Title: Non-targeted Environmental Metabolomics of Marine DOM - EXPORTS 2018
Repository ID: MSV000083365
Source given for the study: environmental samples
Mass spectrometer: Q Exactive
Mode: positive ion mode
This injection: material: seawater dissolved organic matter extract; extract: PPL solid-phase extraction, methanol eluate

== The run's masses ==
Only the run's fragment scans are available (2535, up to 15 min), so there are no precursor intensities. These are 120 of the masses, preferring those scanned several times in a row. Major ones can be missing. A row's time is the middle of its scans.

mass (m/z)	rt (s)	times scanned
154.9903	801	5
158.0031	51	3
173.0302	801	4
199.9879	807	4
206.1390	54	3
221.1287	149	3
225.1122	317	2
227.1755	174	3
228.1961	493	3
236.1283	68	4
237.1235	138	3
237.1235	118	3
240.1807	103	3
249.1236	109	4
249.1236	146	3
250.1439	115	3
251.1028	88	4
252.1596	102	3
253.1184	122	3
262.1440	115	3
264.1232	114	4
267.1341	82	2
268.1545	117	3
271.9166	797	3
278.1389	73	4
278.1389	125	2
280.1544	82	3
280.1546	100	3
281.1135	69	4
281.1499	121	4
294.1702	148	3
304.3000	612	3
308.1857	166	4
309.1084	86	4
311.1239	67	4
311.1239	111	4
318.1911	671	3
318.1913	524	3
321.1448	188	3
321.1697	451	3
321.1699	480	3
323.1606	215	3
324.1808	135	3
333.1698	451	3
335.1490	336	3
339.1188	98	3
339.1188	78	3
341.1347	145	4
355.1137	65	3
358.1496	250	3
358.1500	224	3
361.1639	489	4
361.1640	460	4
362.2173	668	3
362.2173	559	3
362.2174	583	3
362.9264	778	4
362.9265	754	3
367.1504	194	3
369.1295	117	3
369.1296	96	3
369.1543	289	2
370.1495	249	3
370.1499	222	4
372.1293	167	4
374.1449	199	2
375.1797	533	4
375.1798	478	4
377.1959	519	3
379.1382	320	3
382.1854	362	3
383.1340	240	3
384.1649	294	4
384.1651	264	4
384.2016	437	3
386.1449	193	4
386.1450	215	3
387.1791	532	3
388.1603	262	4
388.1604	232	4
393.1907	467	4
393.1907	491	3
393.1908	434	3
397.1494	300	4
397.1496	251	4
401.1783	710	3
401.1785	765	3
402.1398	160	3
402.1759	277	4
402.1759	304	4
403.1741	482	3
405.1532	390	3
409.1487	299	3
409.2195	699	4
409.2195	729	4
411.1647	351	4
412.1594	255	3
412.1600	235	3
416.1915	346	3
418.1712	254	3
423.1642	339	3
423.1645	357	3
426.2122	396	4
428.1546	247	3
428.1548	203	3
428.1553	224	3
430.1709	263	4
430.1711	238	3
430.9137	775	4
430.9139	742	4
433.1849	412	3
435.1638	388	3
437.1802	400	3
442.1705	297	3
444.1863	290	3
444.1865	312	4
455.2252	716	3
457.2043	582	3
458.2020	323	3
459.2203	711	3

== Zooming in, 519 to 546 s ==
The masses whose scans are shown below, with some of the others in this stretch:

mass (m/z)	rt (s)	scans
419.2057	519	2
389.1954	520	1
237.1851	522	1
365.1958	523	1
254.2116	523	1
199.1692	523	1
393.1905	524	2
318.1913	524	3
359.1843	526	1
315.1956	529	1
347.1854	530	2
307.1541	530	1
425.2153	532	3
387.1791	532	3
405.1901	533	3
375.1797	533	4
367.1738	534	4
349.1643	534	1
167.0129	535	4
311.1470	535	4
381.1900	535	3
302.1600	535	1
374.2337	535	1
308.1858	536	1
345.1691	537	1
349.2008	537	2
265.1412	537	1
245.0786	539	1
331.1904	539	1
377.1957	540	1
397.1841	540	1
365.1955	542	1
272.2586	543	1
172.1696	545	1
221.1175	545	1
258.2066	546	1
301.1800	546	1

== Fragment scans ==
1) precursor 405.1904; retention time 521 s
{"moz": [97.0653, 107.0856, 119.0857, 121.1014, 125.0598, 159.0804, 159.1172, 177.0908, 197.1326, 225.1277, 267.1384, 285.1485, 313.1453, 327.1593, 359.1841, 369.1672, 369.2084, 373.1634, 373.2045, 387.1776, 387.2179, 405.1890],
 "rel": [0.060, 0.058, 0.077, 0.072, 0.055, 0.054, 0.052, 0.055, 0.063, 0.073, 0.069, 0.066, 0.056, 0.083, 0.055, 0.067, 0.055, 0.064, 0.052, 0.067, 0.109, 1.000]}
Ion C22H29O7+, likely [M+H]+ of C22H28O7; structure open.
Annotated peaks: 97.0653 C6H9O+; 107.0856 C8H11+; 119.0857 C9H11+; 121.1014 C9H13+; 125.0598 C7H9O2+; 159.0804 C11H11O+; 159.1172 C12H15+; 177.0908 C11H13O2+; 197.1326 C15H17+; 225.1277 C16H17O+; 267.1384 C18H19O2+; 285.1485 C18H21O3+; 327.1593 C20H23O4+ (C2H6O3 lost); 405.1890 C22H29O7+ (precursor)

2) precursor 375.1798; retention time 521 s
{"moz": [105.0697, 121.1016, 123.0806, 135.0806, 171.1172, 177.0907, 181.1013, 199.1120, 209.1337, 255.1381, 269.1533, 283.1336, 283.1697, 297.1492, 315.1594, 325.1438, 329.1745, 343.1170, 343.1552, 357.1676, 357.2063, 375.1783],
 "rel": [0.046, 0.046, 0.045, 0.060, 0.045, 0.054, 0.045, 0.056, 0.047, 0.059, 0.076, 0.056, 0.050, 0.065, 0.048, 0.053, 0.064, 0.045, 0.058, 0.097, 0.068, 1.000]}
Ion C21H27O6+, likely [M+H]+ of C21H26O6; structure open.
Annotated peaks: 105.0697 C8H9+; 121.1016 C9H13+; 123.0806 C8H11O+; 135.0806 C9H11O+; 171.1172 C13H15+; 177.0907 C11H13O2+; 181.1013 C14H13+; 199.1120 C14H15O+; 255.1381 C17H19O2+; 269.1533 C18H21O2+; 283.1336 C18H19O3+ (C3H8O3 lost); 283.1697 C19H23O2+ (C2H4O4 lost); 297.1492 C19H21O3+ (C2H6O3 lost); 315.1594 C19H23O4+ (C2H4O2 lost); 325.1438 C20H21O4+; 329.1745 C20H25O4+ (CH2O2 lost); 343.1552 C20H23O5+ (CH4O lost); 375.1783 C21H27O6+ (precursor)

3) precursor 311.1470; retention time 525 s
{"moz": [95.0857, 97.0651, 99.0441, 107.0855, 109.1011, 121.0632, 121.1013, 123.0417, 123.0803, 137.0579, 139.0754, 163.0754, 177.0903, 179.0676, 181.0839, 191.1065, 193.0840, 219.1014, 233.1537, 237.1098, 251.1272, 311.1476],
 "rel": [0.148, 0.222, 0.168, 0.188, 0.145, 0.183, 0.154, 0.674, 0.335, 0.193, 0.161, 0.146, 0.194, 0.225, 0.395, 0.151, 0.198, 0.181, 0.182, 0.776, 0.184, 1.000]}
Tentative composition C14H24NaO6+.
Annotated peaks: 95.0857 C7H11+; 97.0651 C6H9O+; 99.0441 C5H7O2+; 107.0855 C8H11+; 109.1011 C8H13+; 121.0632 C6H10NaO+; 121.1013 C9H13+; 123.0417 C5H8NaO2+; 123.0803 C8H11O+; 137.0579 C6H10NaO2+; 139.0754 C8H11O2+; 163.0754 C10H11O2+; 177.0903 C11H13O2+; 179.0676 C8H12NaO3+; 181.0839 C8H14NaO3+; 191.1065 C12H15O2+; 193.0840 C9H14NaO3+; 219.1014 C13H15O3+; 237.1098 C11H18NaO4+ (C3H6O2 lost); 251.1272 C14H19O4+; 311.1476 C14H24NaO6+ (precursor)

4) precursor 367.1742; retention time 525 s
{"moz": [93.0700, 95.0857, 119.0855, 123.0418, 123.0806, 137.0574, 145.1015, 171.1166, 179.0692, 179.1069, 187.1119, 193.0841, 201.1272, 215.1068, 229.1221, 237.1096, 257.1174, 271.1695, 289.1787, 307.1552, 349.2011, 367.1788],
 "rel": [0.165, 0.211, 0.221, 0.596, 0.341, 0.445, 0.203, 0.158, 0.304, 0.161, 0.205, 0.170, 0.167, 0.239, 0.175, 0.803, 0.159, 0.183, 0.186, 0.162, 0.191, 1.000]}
Neutral losses: C6H12O6 to 187.1119. By mass alone: 171.1166 C13H15+, 145.1015 C11H13+, 123.0806 C8H11O+, 119.0855 C9H11+, 95.0857 C7H11+, 93.0700 C7H9+.

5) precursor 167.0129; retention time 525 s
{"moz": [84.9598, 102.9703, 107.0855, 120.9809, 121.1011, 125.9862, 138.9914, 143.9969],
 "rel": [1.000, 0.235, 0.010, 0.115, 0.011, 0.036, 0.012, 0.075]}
Likely inorganic or metal-containing ion.

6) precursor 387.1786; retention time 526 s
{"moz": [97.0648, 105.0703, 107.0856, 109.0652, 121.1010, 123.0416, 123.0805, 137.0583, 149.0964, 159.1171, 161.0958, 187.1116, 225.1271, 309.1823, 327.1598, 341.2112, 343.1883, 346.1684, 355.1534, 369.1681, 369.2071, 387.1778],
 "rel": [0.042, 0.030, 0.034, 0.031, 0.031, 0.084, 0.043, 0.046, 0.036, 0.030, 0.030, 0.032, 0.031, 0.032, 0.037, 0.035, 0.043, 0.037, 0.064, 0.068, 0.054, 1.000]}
Tentative composition C20H28NaO6+.
Annotated peaks: 97.0648 C6H9O+; 105.0703 C8H9+; 107.0856 C8H11+; 109.0652 C7H9O+; 121.1010 C9H13+; 123.0416 C5H8NaO2+; 123.0805 C8H11O+; 137.0583 C6H10NaO2+; 149.0964 C10H13O+; 159.1171 C12H15+; 161.0958 C11H13O+; 187.1116 C13H15O+; 225.1271 C16H17O+; 309.1823 C19H26NaO2+ (CH2O4 lost); 327.1598 C20H23O4+; 343.1883 C19H28NaO4+ (CO2 lost); 369.1681 C20H26NaO5+ (H2O lost); 387.1778 C20H28NaO6+ (precursor)

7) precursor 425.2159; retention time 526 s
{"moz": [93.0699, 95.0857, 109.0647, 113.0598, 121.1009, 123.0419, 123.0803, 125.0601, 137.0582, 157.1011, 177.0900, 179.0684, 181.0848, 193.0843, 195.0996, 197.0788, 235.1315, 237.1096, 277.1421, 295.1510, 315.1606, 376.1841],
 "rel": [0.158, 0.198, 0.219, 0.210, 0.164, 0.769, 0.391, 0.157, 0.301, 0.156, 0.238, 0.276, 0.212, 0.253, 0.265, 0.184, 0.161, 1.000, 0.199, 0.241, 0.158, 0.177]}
Tentative composition C20H34NaO8+. This scan alone may not settle the call.
Annotated peaks: 93.0699 C7H9+; 95.0857 C7H11+; 109.0647 C7H9O+; 113.0598 C6H9O2+; 121.1009 C9H13+; 123.0419 C5H8NaO2+; 123.0803 C8H11O+; 125.0601 C7H9O2+; 137.0582 C6H10NaO2+; 157.1011 C12H13+; 179.0684 C8H12NaO3+; 193.0843 C9H14NaO3+; 195.0996 C9H16NaO3+; 197.0788 C8H14NaO4+; 235.1315 C12H20NaO3+; 237.1096 C11H18NaO4+; 277.1421 C14H22NaO4+; 295.1510 C14H24NaO5+

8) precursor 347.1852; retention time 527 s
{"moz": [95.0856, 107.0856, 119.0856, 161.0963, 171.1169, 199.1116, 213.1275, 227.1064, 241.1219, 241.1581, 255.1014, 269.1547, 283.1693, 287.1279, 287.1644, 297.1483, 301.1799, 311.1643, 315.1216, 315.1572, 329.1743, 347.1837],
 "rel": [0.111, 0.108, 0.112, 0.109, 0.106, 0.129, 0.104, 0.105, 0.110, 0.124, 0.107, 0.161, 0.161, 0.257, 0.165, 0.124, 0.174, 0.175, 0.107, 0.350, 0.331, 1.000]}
The ion is C20H27O5+.
Annotated peaks: 95.0856 C7H11+; 107.0856 C8H11+; 119.0856 C9H11+; 161.0963 C11H13O+; 171.1169 C13H15+; 199.1116 C14H15O+; 213.1275 C15H17O+; 227.1064 C15H15O2+; 241.1219 C16H17O2+; 241.1581 C17H21O+; 269.1547 C18H21O2+ (C2H6O3 lost); 283.1693 C19H23O2+ (CH2O2 + H2O lost); 287.1279 C17H19O4+ (C3H8O lost); 287.1644 C18H23O3+ (C2H4O2 lost); 297.1483 C19H21O3+; 301.1799 C19H25O3+ (CH2O2 lost); 311.1643 C20H23O3+ (2 H2O lost); 329.1743 C20H25O4+ (H2O lost); 347.1837 C20H27O5+ (precursor)

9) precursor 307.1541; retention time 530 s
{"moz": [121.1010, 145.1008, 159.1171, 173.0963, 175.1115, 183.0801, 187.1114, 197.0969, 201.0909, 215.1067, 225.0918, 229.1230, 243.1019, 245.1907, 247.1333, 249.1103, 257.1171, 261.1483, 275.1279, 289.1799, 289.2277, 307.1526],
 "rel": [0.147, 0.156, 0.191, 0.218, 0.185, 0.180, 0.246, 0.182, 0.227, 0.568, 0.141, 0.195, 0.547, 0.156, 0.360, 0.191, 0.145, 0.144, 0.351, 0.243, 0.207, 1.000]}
The ion is C17H23O5+.
Annotated peaks: 121.1010 C9H13+; 145.1008 C11H13+; 159.1171 C12H15+; 173.0963 C12H13O+; 175.1115 C12H15O+; 187.1114 C13H15O+; 197.0969 C14H13O+; 201.0909 C13H13O2+; 215.1067 C14H15O2+ (C3H8O3 lost); 225.0918 C15H13O2+; 229.1230 C15H17O2+ (C2H6O3 lost); 243.1019 C15H15O3+; 247.1333 C15H19O3+ (C2H4O2 lost); 257.1171 C16H17O3+; 261.1483 C16H21O3+ (CH2O2 lost); 275.1279 C16H19O4+ (CH4O lost); 307.1526 C17H23O5+ (precursor)

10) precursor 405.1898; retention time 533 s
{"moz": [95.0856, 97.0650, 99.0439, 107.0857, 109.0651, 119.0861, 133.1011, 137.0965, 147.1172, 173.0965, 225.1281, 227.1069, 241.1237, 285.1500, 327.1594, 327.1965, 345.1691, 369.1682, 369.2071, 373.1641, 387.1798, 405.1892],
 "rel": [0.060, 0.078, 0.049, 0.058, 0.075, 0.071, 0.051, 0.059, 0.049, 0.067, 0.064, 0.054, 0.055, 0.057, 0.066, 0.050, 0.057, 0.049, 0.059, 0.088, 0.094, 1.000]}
Ion C20H30NaO7+, likely [M+Na]+ of C20H30O7; structure open. This scan alone may not settle the call.
Annotated peaks: 95.0856 C7H11+; 97.0650 C6H9O+; 99.0439 C5H7O2+; 107.0857 C8H11+; 109.0651 C7H9O+; 119.0861 C9H11+; 133.1011 C10H13+; 137.0965 C9H13O+; 147.1172 C11H15+; 173.0965 C12H13O+; 327.1594 C20H23O4+; 345.1691 C20H25O5+; 405.1892 C20H30NaO7+ (precursor)

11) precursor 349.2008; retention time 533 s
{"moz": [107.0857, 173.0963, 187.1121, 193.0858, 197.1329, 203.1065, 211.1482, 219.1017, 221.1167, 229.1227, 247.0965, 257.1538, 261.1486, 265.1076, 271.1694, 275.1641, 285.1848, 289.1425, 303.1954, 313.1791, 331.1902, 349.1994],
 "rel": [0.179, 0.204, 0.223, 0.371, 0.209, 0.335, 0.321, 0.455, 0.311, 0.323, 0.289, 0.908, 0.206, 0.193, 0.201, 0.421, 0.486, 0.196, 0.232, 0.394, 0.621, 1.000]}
The ion is C20H29O5+.
Annotated peaks: 107.0857 C8H11+; 173.0963 C12H13O+; 187.1121 C13H15O+; 193.0858 C11H13O3+; 197.1329 C15H17+; 203.1065 C13H15O2+; 211.1482 C16H19+; 219.1017 C13H15O3+; 221.1167 C13H17O3+; 229.1227 C15H17O2+; 247.0965 C14H15O4+; 257.1538 C17H21O2+ (C3H8O3 lost); 261.1486 C16H21O3+ (C4H8O2 lost); 265.1076 C14H17O5+ (C6H12 lost); 271.1694 C18H23O2+ (C2H6O3 lost); 275.1641 C17H23O3+ (C3H6O2 lost); 285.1848 C19H25O2+ (CH2O2 + H2O lost); 303.1954 C19H27O3+ (CH2O2 lost); 313.1791 C20H25O3+ (2 H2O lost); 331.1902 C20H27O4+ (H2O lost); 349.1994 C20H29O5+ (precursor)

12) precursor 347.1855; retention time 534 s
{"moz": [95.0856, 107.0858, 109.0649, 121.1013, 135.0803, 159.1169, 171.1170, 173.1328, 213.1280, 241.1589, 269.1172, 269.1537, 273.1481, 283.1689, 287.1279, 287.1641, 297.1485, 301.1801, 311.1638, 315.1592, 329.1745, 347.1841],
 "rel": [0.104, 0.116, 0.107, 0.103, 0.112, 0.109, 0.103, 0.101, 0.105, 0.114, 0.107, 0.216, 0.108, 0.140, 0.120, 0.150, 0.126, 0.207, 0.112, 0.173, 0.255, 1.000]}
The ion is C20H27O5+.
Annotated peaks: 95.0856 C7H11+; 107.0858 C8H11+; 109.0649 C7H9O+; 121.1013 C9H13+; 135.0803 C9H11O+; 159.1169 C12H15+; 171.1170 C13H15+; 173.1328 C13H17+; 213.1280 C15H17O+; 241.1589 C17H21O+; 269.1172 C17H17O3+; 269.1537 C18H21O2+ (C2H6O3 lost); 273.1481 C17H21O3+ (C3H6O2 lost); 283.1689 C19H23O2+ (CH2O2 + H2O lost); 287.1279 C17H19O4+ (C3H8O lost); 287.1641 C18H23O3+ (C2H4O2 lost); 297.1485 C19H21O3+; 301.1801 C19H25O3+ (CH2O2 lost); 311.1638 C20H23O3+ (2 H2O lost); 315.1592 C19H23O4+ (CH4O lost); 329.1745 C20H25O4+ (H2O lost); 347.1841 C20H27O5+ (precursor)

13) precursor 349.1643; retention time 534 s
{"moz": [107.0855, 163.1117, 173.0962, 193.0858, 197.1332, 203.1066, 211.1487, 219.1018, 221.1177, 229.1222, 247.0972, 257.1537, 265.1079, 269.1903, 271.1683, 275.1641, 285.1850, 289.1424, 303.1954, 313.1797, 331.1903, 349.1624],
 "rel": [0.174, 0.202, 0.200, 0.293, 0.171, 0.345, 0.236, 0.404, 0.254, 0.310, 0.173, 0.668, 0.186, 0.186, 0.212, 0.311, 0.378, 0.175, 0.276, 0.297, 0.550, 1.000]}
Neutral losses: C2H4O2 to 289.1424, C2H2O3 to 275.1641, C6H10O4 to 203.1066. By mass alone: 163.1117 C11H15O+, 107.0855 C8H11+.

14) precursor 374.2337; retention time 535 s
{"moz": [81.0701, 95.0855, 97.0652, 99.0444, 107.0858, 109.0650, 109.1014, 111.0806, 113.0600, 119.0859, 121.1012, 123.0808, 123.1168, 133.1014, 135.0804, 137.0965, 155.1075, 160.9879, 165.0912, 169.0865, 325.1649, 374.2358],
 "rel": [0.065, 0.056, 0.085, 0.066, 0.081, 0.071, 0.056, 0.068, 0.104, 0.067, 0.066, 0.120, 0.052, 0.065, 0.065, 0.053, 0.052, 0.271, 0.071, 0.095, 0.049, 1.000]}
Ranked ion formulas (unconfirmed): C17H37NNaO4S+ 0.08. By mass alone: 169.0865 C9H13O3+, 165.0912 C10H13O2+, 137.0965 C9H13O+, 135.0804 C9H11O+, 133.1014 C10H13+, 123.1168 C9H15+, 123.0808 C8H11O+, 121.1012 C9H13+, 119.0859 C9H11+, 113.0600 C6H9O2+, 111.0806 C7H11O+, 109.1014 C8H13+, 109.0650 C7H9O+, 107.0858 C8H11+, 99.0444 C5H7O2+, 97.0652 C6H9O+, 95.0855 C7H11+, 81.0701 C6H9+.

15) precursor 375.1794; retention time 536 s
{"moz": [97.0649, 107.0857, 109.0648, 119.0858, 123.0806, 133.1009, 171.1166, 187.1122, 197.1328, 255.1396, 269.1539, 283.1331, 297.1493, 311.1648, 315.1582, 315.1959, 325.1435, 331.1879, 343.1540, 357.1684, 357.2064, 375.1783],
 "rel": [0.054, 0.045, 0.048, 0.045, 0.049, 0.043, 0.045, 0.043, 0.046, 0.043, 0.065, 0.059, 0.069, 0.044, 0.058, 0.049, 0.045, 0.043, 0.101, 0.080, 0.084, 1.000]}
Tentative composition C21H27O6+.
Annotated peaks: 97.0649 C6H9O+; 107.0857 C8H11+; 109.0648 C7H9O+; 119.0858 C9H11+; 123.0806 C8H11O+; 133.1009 C10H13+; 171.1166 C13H15+; 187.1122 C13H15O+; 197.1328 C15H17+; 269.1539 C18H21O2+; 283.1331 C18H19O3+ (C3H8O3 lost); 297.1493 C19H21O3+ (C2H6O3 lost); 311.1648 C20H23O3+ (CH2O2 + H2O lost); 315.1582 C19H23O4+ (C2H4O2 lost); 325.1435 C20H21O4+; 343.1540 C20H23O5+ (CH4O lost); 375.1783 C21H27O6+ (precursor)

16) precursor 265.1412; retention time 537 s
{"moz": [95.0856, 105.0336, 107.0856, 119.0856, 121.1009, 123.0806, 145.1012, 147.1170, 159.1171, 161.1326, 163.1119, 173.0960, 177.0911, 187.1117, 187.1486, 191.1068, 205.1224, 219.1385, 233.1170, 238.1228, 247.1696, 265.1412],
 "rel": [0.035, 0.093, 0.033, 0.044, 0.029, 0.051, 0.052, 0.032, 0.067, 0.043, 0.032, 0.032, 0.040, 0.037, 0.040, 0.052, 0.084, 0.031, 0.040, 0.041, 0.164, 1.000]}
The ion is C13H22NaO4+. Another ion of the same compound would help confirm this.
Annotated peaks: 95.0856 C7H11+; 105.0336 C7H5O+; 107.0856 C8H11+; 119.0856 C9H11+; 121.1009 C9H13+; 123.0806 C8H11O+; 145.1012 C11H13+; 147.1170 C11H15+; 159.1171 C12H15+; 161.1326 C12H17+; 163.1119 C11H15O+; 173.0960 C12H13O+; 177.0911 C11H13O2+; 187.1117 C13H15O+; 191.1068 C12H15O2+; 205.1224 C13H17O2+; 265.1412 C13H22NaO4+ (precursor)

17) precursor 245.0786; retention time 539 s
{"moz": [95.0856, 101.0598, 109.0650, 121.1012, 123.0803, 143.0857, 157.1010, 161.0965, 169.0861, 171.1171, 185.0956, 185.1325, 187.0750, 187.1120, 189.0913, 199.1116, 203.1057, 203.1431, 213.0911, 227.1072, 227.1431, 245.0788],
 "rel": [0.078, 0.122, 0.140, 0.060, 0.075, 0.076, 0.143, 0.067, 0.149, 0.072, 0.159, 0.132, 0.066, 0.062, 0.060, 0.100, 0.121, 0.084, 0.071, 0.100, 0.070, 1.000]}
Ion C12H14NaO4+, likely [M+Na]+ of C12H14O4; structure open.
Annotated peaks: 95.0856 C7H11+; 101.0598 C5H9O2+; 109.0650 C7H9O+; 121.1012 C9H13+; 123.0803 C8H11O+; 143.0857 C11H11+; 161.0965 C11H13O+ (CHNaO3 lost); 169.0861 C9H13O3+ (C3HNaO lost); 187.0750 C12H11O2+; 245.0788 C12H14NaO4+ (precursor)

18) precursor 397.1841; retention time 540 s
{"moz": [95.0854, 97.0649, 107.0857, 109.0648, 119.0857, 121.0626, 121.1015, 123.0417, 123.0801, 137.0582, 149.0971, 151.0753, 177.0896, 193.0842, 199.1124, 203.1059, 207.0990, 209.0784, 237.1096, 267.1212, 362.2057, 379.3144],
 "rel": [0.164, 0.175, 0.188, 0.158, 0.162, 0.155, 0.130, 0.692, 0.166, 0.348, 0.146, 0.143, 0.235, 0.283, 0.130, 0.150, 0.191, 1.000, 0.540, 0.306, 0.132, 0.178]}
Ion C18H30NaO8+, likely [M+Na]+ of C18H30O8; structure open.
Annotated peaks: 95.0854 C7H11+; 97.0649 C6H9O+; 107.0857 C8H11+; 109.0648 C7H9O+; 119.0857 C9H11+; 121.0626 C6H10NaO+; 121.1015 C9H13+; 123.0417 C5H8NaO2+; 123.0801 C8H11O+; 137.0582 C6H10NaO2+; 149.0971 C10H13O+; 151.0753 C9H11O2+; 177.0896 C9H14NaO2+; 193.0842 C9H14NaO3+; 199.1124 C14H15O+; 203.1059 C13H15O2+; 207.0990 C10H16NaO3+; 209.0784 C9H14NaO4+; 237.1096 C11H18NaO4+; 267.1212 C12H20NaO5+

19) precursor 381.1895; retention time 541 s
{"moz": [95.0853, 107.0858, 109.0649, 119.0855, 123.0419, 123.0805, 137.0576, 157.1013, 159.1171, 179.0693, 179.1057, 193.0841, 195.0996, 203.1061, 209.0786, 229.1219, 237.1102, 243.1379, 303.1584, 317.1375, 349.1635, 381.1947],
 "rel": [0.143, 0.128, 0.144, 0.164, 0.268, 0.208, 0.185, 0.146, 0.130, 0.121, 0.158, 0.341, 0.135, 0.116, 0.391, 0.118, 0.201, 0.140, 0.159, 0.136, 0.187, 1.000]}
Ranked ion formulas (unconfirmed): C18H30NaO7+ 0.08. Neutral losses: CH4O to 349.1635. By mass alone: 159.1171 C12H15+, 157.1013 C12H13+, 123.0805 C8H11O+, 119.0855 C9H11+, 109.0649 C7H9O+, 107.0858 C8H11+, 95.0853 C7H11+.

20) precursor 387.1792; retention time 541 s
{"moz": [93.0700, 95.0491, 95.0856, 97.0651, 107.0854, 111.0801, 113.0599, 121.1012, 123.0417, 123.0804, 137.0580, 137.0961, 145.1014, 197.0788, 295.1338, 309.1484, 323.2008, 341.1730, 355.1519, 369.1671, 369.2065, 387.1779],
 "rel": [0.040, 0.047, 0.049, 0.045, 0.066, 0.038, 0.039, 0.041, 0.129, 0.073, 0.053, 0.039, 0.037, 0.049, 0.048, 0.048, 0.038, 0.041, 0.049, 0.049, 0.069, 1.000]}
Neutral losses: CH2O2 to 341.1730. By mass alone: 145.1014 C11H13+, 137.0961 C9H13O+, 123.0804 C8H11O+, 121.1012 C9H13+, 113.0599 C6H9O2+, 111.0801 C7H11O+, 107.0854 C8H11+, 97.0651 C6H9O+, 95.0856 C7H11+, 95.0491 C6H7O+, 93.0700 C7H9+.

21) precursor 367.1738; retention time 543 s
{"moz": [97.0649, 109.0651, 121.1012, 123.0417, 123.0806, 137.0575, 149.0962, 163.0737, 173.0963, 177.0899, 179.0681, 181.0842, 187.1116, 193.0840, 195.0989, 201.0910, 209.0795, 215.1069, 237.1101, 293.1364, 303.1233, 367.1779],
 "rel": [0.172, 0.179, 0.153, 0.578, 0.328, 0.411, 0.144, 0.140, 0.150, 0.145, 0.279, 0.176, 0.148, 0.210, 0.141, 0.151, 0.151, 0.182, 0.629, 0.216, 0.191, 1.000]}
Neutral losses: C6H12O6 to 187.1116. By mass alone: 149.0962 C10H13O+, 123.0806 C8H11O+, 121.1012 C9H13+, 109.0651 C7H9O+, 97.0649 C6H9O+.

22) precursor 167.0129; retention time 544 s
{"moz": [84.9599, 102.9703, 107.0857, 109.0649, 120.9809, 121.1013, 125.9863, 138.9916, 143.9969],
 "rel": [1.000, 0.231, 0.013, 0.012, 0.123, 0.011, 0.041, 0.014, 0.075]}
Likely inorganic or metal-containing ion.

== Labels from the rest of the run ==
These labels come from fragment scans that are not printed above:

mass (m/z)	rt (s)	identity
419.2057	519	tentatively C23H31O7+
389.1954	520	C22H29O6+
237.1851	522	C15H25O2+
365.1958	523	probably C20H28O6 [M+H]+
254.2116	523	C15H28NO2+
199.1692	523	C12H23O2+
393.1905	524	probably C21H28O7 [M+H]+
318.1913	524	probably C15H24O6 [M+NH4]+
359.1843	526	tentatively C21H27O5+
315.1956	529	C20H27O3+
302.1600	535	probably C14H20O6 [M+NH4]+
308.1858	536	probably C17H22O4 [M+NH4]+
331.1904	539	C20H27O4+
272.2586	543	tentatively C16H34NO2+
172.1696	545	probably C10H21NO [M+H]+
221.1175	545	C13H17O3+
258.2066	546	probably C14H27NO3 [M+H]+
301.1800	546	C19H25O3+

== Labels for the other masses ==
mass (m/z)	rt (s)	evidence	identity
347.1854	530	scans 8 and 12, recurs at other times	C20H27O5+ (perhaps background, or a peak's tail)
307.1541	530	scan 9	C17H23O5+
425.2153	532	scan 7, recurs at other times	tentatively C20H34NaO8+ (perhaps background, or a peak's tail)
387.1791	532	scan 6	tentatively C20H28NaO6+
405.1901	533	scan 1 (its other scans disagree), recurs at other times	probably C22H28O7 [M+H]+ (perhaps background, or a peak's tail)
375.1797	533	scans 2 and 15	probably C21H26O6 [M+H]+
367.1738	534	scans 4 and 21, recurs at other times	unknown (perhaps background, or a peak's tail)
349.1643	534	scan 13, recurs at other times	unknown (perhaps background, or a peak's tail)
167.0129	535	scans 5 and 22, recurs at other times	probably an inorganic or metal-containing ion (perhaps background, or a peak's tail)
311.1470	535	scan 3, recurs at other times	tentatively C14H24NaO6+ (perhaps background, or a peak's tail)
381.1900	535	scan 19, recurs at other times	unknown (perhaps background, or a peak's tail)
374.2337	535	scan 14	unknown
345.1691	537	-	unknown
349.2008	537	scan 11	C20H29O5+
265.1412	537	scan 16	probably C13H22NaO4+
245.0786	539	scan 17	probably C12H14O4 [M+Na]+
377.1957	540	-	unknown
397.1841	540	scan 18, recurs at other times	probably C18H30O8 [M+Na]+ (perhaps background, or a peak's tail)
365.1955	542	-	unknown